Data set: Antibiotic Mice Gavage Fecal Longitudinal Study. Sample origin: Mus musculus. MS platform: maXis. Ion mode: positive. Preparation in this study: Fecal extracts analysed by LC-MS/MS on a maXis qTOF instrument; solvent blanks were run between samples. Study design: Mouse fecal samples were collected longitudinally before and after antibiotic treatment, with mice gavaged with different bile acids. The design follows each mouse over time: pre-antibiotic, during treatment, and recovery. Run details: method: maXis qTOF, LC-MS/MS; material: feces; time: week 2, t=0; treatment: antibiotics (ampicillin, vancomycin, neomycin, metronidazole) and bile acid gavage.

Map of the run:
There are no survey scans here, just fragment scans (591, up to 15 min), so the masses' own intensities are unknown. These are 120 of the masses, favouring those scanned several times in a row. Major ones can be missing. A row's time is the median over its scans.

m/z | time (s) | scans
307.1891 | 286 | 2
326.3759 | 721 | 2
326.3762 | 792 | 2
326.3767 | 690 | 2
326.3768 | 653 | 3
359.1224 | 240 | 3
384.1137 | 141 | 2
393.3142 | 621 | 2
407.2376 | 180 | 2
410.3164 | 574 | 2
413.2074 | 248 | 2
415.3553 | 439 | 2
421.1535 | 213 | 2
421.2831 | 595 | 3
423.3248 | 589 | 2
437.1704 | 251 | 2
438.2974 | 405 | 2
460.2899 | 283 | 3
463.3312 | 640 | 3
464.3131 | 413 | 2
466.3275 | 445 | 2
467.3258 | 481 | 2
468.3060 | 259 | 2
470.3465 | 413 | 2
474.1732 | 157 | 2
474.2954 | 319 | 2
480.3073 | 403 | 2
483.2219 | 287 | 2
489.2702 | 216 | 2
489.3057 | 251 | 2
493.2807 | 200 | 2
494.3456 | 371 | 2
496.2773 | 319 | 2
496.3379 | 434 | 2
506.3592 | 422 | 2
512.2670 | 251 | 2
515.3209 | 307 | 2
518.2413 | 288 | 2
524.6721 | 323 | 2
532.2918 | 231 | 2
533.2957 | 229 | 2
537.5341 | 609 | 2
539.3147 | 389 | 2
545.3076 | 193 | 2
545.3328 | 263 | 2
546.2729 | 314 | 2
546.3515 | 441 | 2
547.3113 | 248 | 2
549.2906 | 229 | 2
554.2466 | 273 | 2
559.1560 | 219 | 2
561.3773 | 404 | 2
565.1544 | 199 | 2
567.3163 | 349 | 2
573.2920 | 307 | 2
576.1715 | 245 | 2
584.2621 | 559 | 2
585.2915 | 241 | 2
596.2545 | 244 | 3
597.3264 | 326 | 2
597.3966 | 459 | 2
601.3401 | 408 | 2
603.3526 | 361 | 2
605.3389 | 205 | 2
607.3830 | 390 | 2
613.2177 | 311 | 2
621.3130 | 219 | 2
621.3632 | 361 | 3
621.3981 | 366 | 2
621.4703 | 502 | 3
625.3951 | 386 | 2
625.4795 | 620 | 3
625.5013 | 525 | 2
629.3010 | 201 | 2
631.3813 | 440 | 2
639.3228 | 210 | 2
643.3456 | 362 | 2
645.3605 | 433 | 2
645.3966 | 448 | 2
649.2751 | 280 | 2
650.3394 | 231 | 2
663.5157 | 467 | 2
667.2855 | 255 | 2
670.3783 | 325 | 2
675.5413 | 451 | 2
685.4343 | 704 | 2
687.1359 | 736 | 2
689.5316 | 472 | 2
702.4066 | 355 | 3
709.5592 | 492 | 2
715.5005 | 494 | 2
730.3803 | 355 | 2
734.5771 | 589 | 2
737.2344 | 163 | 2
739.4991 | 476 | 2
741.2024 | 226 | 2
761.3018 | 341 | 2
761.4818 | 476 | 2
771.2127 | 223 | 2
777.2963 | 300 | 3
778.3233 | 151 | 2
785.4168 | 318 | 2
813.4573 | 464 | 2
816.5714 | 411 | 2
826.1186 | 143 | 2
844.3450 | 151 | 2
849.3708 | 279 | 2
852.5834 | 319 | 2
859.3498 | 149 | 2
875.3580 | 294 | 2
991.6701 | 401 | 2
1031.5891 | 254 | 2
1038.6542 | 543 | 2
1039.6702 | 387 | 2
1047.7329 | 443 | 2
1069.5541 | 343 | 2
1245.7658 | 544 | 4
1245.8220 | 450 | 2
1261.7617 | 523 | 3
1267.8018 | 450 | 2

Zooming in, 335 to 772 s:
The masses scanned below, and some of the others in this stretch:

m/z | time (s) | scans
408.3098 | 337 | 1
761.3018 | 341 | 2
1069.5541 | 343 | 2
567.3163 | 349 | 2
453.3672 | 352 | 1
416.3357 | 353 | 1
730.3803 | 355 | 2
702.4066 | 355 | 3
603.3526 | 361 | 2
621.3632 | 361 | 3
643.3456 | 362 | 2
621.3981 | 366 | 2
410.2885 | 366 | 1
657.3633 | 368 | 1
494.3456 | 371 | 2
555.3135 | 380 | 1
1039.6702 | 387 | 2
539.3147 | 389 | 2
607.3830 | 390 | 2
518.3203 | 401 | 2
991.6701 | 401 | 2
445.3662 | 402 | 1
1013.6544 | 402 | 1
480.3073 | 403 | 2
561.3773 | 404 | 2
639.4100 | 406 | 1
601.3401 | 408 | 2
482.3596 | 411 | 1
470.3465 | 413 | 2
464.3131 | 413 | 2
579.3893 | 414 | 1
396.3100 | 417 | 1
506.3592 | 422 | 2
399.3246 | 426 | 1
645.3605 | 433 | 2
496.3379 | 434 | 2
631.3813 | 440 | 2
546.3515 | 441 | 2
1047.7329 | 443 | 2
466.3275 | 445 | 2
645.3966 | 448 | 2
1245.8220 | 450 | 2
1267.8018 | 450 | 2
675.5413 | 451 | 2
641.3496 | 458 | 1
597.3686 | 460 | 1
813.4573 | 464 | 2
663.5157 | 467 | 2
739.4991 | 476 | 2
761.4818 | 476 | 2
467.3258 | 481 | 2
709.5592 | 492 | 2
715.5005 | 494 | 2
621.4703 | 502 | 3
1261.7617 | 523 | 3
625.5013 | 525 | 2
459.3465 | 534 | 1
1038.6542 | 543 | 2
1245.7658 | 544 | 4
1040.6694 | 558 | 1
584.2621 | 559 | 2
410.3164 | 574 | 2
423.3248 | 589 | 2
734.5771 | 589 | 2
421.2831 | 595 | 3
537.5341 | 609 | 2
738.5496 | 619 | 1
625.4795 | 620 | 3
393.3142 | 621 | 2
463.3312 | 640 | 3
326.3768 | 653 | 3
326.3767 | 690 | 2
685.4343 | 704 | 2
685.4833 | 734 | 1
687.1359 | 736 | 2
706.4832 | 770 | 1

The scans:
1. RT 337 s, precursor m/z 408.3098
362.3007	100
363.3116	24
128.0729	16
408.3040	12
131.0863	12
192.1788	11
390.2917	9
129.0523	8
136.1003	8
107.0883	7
Best ion formula, uncertain: C24H42NO4+.

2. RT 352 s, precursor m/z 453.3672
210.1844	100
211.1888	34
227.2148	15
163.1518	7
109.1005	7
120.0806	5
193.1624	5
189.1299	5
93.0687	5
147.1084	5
Small ions: 120.0806 C8H10N+, 109.1005 C8H13+. No formula scored well. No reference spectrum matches.

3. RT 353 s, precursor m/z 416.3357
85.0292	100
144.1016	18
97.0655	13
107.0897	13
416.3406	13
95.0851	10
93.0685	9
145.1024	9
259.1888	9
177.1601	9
acylcarnitine; CAR 16:0;O; C23H45NO5; [M+H]+. The places of the oxygens and of any double bond are not determined.
Peak formulas, by exact mass: 85.0292 = C4H5O2+; 95.0851 = C7H11+; 97.0655 = C6H9O+; 144.1016 = C7H14NO2+; 416.3406 = C23H46NO5+ precursor

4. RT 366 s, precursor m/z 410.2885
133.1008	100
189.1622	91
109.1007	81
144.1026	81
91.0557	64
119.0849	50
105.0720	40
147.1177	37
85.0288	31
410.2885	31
Small ions: 133.1008 C10H13+, 119.0849 C9H11+, 109.1007 C8H13+, 85.0288 C4H5O2+. No formula scored well. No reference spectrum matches.

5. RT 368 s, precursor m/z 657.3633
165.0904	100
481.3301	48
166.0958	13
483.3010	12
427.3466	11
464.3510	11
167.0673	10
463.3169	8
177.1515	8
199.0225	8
Precursor loses C6H8O6 to 481.3301. No formula scored well. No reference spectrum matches.

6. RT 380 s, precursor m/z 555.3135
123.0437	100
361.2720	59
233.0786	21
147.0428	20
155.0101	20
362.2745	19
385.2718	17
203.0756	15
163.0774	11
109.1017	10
Best ion formula, uncertain: C27H48NaO10+.
Peak formulas, by exact mass: 109.1017 = C8H13+; 123.0437 = C7H7O2+; 233.0786 = C11H14NaO4+; 385.2718 = C23H38NaO3+

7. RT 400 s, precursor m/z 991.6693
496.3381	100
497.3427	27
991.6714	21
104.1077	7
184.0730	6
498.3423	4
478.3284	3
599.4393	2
Composition C48H101N2O14P2+; not identified further. Likely class: Glycerophospholipids.
Peak formulas, by exact mass: 104.1077 = C5H14NO+; 184.0730 = C5H15NO4P+; 991.6714 = C48H101N2O14P2+ precursor

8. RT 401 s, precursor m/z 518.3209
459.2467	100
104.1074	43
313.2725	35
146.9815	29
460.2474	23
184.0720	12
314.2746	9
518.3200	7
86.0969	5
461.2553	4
Tentative: LPC 16:0 (C24H50NO7P, [M+Na]+).
Peak formulas, by exact mass: 86.0969 = C5H12N+; 104.1074 = C5H14NO+; 146.9815 = C2H5NaO4P+; 313.2725 = C19H37O3+; 459.2467 = C21H41NaO7P+ loss of C3H9N; 518.3200 = C24H50NNaO7P+ precursor

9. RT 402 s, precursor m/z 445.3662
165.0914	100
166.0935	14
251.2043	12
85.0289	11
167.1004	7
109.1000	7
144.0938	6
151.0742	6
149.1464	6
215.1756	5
Best ion formula, uncertain: C29H49O3+. A better scan would help confirm this.
Peak formulas, by exact mass: 85.0289 = C4H5O2+; 165.0914 = C10H13O2+

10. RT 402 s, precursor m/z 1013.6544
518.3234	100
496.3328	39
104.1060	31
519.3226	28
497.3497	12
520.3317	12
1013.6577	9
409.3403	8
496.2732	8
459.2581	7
Comes out with scan 8, and together they fit one molecule, C24H50NO7P, as [M+Na]+ there and [2M+Na]+ here. So this ion is probably C48H100N2NaO14P2+.
Peak formulas, by exact mass: 104.1060 = C5H14NO+; 409.3403 = C22H46N2NaO3+; 1013.6577 = C48H100N2NaO14P2+ precursor

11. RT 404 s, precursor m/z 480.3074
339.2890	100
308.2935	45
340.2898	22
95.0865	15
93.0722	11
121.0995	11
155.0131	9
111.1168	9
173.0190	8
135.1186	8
Composition C23H47NO7P+; not identified further. Likely class: Glycerophospholipids. A better scan would help confirm this.
Peak formulas, by exact mass: 111.1168 = C8H15+; 308.2935 = C20H38NO+; 339.2890 = C21H39O3+

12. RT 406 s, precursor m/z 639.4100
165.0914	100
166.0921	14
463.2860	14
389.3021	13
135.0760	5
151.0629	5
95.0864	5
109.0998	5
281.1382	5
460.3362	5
Composition C35H59O10+; not identified further.
Peak formulas, by exact mass: 95.0864 = C7H11+; 165.0914 = C10H13O2+; 281.1382 = C15H21O5+

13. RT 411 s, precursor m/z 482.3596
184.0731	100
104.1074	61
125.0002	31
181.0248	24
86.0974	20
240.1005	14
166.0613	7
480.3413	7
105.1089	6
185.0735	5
Likely the lipid LPC O-16:0 (C24H52NO6P, [M+H]+).
Peak formulas, by exact mass: 104.1074 = C5H14NO+; 125.0002 = C2H6O4P+; 184.0731 = C5H15NO4P+

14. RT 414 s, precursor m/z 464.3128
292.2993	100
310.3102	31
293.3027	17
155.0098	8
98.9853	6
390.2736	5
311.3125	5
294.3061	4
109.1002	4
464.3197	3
Ion C23H47NO6P+, likely [M+H]+ of C23H46NO6P; structure open.
Peak formulas, by exact mass: 155.0098 = C3H8O5P+; 292.2993 = C20H38N+; 310.3102 = C20H40NO+
Candidates for C23H46NO6P [M+H]+, with the chance of each: CCCCCC=CCC=CCCCCCCCCNCCOP(=O)(O)OCC(O)CO (in silico) (14%); other (86%)

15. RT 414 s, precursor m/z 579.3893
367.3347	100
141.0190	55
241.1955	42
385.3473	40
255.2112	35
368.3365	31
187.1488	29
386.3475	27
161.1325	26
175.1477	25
Composition C33H55O8+; not identified further.
Peak formulas, by exact mass: 141.0190 = C6H5O4+; 161.1325 = C12H17+; 175.1477 = C13H19+; 187.1488 = C14H19+; 241.1955 = C18H25+; 255.2112 = C19H27+; 367.3347 = C27H43+; 385.3473 = C27H45O+

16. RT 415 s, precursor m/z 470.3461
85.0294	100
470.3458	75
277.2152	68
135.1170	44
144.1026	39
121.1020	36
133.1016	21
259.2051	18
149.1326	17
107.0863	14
Fragments are those of a acylcarnitine. Mass fits CAR 19:2;O2, C26H47NO6, as [M+H]+.
Peak formulas, by exact mass: 107.0863 = C8H11+; 121.1020 = C9H13+; 133.1016 = C10H13+; 135.1170 = C10H15+; 144.1026 = C7H14NO2+; 149.1326 = C11H17+; 277.2152 = C18H29O2+; 470.3458 = C26H48NO6+ precursor

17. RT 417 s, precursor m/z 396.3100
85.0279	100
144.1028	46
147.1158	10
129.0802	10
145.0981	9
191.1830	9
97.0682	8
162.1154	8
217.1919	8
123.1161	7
Composition C23H42NO4+; not identified further.
Peak formulas, by exact mass: 85.0279 = C4H5O2+; 123.1161 = C9H15+; 147.1158 = C11H15+

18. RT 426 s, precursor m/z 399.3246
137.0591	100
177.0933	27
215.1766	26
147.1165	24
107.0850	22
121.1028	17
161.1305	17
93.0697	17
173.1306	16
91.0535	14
Composition C27H43O2+; not identified further.
Peak formulas, by exact mass: 91.0535 = C7H7+; 93.0697 = C7H9+; 107.0850 = C8H11+; 137.0591 = C8H9O2+; 147.1165 = C11H15+
Candidates, with the chance of each: Secalciferol, C=C1CCC(O)CC1=CC=C1CCCC2(C)C1CCC2C(C)CCC(O)C(C)(C)O as [M+H-H2O]+ (11%); Calcitriol, C=C1C(=CC=C2CCCC3(C)C2CCC3C(C)CCCC(C)(C)O)CC(O)CC1O as [M+H-H2O]+ (10%); CC(C)C(=O)CCC(C)C1CCC2C3CCC4CC(=O)C=CC4(C)C3CCC12C as [M+H]+ (4%); other (75%)

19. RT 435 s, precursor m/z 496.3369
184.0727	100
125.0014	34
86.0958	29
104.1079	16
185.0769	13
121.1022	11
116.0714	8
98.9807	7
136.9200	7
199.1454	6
[M+H]+ of LPC 16:0, C24H50NO7P (rule-based lipid annotation).
Peak formulas, by exact mass: 86.0958 = C5H12N+; 104.1079 = C5H14NO+; 116.0714 = C5H10NO2+; 184.0727 = C5H15NO4P+

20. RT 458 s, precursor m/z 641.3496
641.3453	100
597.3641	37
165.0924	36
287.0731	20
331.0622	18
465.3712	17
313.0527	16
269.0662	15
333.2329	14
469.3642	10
No formula scored well. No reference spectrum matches.

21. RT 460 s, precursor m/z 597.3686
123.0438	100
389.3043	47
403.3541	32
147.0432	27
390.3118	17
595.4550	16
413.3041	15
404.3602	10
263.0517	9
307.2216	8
Small ions: 123.0438 C7H7O2+. No formula scored well. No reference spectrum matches.

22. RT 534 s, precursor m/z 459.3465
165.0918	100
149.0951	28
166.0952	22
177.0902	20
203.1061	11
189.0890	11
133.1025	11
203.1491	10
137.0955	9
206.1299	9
Best ion formula, uncertain: C29H47O4+.
Peak formulas, by exact mass: 137.0955 = C9H13O+; 149.0951 = C10H13O+; 165.0918 = C10H13O2+; 177.0902 = C11H13O2+; 203.1061 = C13H15O2+

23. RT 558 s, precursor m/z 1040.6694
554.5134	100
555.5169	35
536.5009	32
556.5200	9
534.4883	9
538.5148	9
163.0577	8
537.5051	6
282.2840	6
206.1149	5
Best ion formula, uncertain: C52H98NO19+. Some main peaks are unassigned, so the spectrum may be mixed.

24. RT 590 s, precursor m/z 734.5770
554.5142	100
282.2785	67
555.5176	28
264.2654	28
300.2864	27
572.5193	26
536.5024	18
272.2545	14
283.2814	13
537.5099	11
Ion C40H80NO10+, likely [M+H]+ of C40H79NO10; structure open. Likely class: Sphingolipids. A better scan would help confirm this.
Peak formulas, by exact mass: 282.2785 = C18H36NO+; 536.5024 = C34H66NO3+; 554.5142 = C34H68NO4+

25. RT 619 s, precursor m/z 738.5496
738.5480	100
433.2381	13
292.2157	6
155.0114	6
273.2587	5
Composition C40H77NNaO9+; not identified further. This ion alone may not settle the call.

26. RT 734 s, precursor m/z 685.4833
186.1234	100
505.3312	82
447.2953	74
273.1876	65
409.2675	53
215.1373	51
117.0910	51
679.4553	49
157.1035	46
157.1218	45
Small ions: 117.0910 C6H13O2+. No formula scored well. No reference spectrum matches.

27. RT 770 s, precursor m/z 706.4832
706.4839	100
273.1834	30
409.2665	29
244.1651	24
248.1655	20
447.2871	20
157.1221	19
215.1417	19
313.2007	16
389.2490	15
Small ions: 157.1221 C9H17O2+. No formula scored well. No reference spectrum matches.

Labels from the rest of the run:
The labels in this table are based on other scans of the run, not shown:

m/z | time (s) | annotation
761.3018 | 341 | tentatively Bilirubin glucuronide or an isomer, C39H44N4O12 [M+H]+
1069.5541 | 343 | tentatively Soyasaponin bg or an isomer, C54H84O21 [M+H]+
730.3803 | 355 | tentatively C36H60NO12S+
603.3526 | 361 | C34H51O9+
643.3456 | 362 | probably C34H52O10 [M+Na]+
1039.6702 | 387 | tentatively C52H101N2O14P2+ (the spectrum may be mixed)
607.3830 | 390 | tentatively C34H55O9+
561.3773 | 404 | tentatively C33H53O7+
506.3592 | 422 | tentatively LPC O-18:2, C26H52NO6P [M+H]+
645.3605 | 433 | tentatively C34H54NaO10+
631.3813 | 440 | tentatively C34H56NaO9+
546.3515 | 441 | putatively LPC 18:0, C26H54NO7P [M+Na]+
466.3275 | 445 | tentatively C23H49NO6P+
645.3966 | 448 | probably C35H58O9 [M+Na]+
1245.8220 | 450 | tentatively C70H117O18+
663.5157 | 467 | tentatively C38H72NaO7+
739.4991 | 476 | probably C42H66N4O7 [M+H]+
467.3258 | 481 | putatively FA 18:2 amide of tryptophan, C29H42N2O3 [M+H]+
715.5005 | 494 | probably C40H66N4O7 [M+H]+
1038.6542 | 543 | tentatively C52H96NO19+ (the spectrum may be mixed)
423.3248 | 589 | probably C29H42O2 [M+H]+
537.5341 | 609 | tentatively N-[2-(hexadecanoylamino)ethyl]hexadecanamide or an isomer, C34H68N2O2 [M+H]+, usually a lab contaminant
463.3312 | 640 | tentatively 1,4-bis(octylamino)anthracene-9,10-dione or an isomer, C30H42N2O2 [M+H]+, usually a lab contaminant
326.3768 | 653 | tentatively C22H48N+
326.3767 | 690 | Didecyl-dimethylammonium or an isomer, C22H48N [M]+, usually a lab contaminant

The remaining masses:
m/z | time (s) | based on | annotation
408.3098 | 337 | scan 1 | tentatively C24H42NO4+
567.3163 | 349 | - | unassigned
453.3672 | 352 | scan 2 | unassigned
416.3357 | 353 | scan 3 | CAR 16:0;O, C23H45NO5 [M+H]+
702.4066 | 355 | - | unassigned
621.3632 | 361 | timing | probably [M+H]+ of the molecule that gives 643.3456 (C34H52O10)
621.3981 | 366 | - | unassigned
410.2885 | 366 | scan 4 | unassigned
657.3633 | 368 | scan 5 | unassigned
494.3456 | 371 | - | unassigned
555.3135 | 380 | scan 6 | tentatively C27H48NaO10+
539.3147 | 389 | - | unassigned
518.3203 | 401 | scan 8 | tentatively LPC 16:0 or an isomer, C24H50NO7P [M+Na]+
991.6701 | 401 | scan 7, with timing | probably [2M+H]+ of the molecule that gives 518.3203 (tentatively LPC 16:0 or an isomer)
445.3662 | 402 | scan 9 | tentatively C29H49O3+
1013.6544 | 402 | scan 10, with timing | probably [2M+Na]+ of the molecule that gives 518.3203 (tentatively LPC 16:0 or an isomer)
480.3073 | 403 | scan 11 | probably C23H47NO7P+
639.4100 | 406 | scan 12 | C35H59O10+
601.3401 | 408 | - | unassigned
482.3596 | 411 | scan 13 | likely LPC O-16:0, C24H52NO6P [M+H]+
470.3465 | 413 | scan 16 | CAR 19:2;O2, C26H47NO6 [M+H]+
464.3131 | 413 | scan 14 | probably C23H46NO6P [M+H]+
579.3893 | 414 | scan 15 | C33H55O8+
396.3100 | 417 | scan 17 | C23H42NO4+
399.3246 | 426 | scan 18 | C27H43O2+
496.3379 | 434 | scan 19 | LPC 16:0, C24H50NO7P [M+H]+
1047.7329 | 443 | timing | probably [2M+H]+ of the molecule that gives 546.3515 (putatively LPC 18:0)
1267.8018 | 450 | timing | probably [2M+Na]+ of the molecule that gives 645.3966 (C35H58O9)
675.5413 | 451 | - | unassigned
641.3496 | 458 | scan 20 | unassigned
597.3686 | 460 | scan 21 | unassigned
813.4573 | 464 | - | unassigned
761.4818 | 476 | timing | probably [M+Na]+ of the molecule that gives 739.4991 (C42H66N4O7)
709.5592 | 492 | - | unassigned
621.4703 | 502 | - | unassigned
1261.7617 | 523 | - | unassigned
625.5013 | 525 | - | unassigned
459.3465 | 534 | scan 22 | tentatively C29H47O4+
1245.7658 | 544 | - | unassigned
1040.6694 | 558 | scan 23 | tentatively C52H98NO19+ (the spectrum may be mixed)
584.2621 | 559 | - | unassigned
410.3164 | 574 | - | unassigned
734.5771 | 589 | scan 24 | probably C40H79NO10 [M+H]+
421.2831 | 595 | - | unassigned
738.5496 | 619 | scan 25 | probably C40H77NNaO9+
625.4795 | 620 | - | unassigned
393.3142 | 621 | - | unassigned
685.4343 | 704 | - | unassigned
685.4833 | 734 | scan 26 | unassigned
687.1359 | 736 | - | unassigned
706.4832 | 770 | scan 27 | unassigned

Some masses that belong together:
- At 362 s, 2 masses probably come from one molecule, C34H52O10: 643.3456 [M+Na]+ and 621.3632 [M+H]+.
- At 401 s, 3 masses probably come from one molecule, tentatively LPC 16:0 or an isomer (C24H50NO7P): 518.3203 [M+Na]+, 991.6701 [2M+H]+ and 1013.6544 [2M+Na]+.
- At 441 s, 2 masses probably come from one molecule, putatively LPC 18:0 (C26H54NO7P): 546.3515 [M+Na]+ and 1047.7329 [2M+H]+.
- At 448 s, 2 masses probably come from one molecule, C35H58O9: 645.3966 [M+Na]+ and 1267.8018 [2M+Na]+.
- At 476 s, 2 masses probably come from one molecule, C42H66N4O7: 739.4991 [M+H]+ and 761.4818 [M+Na]+.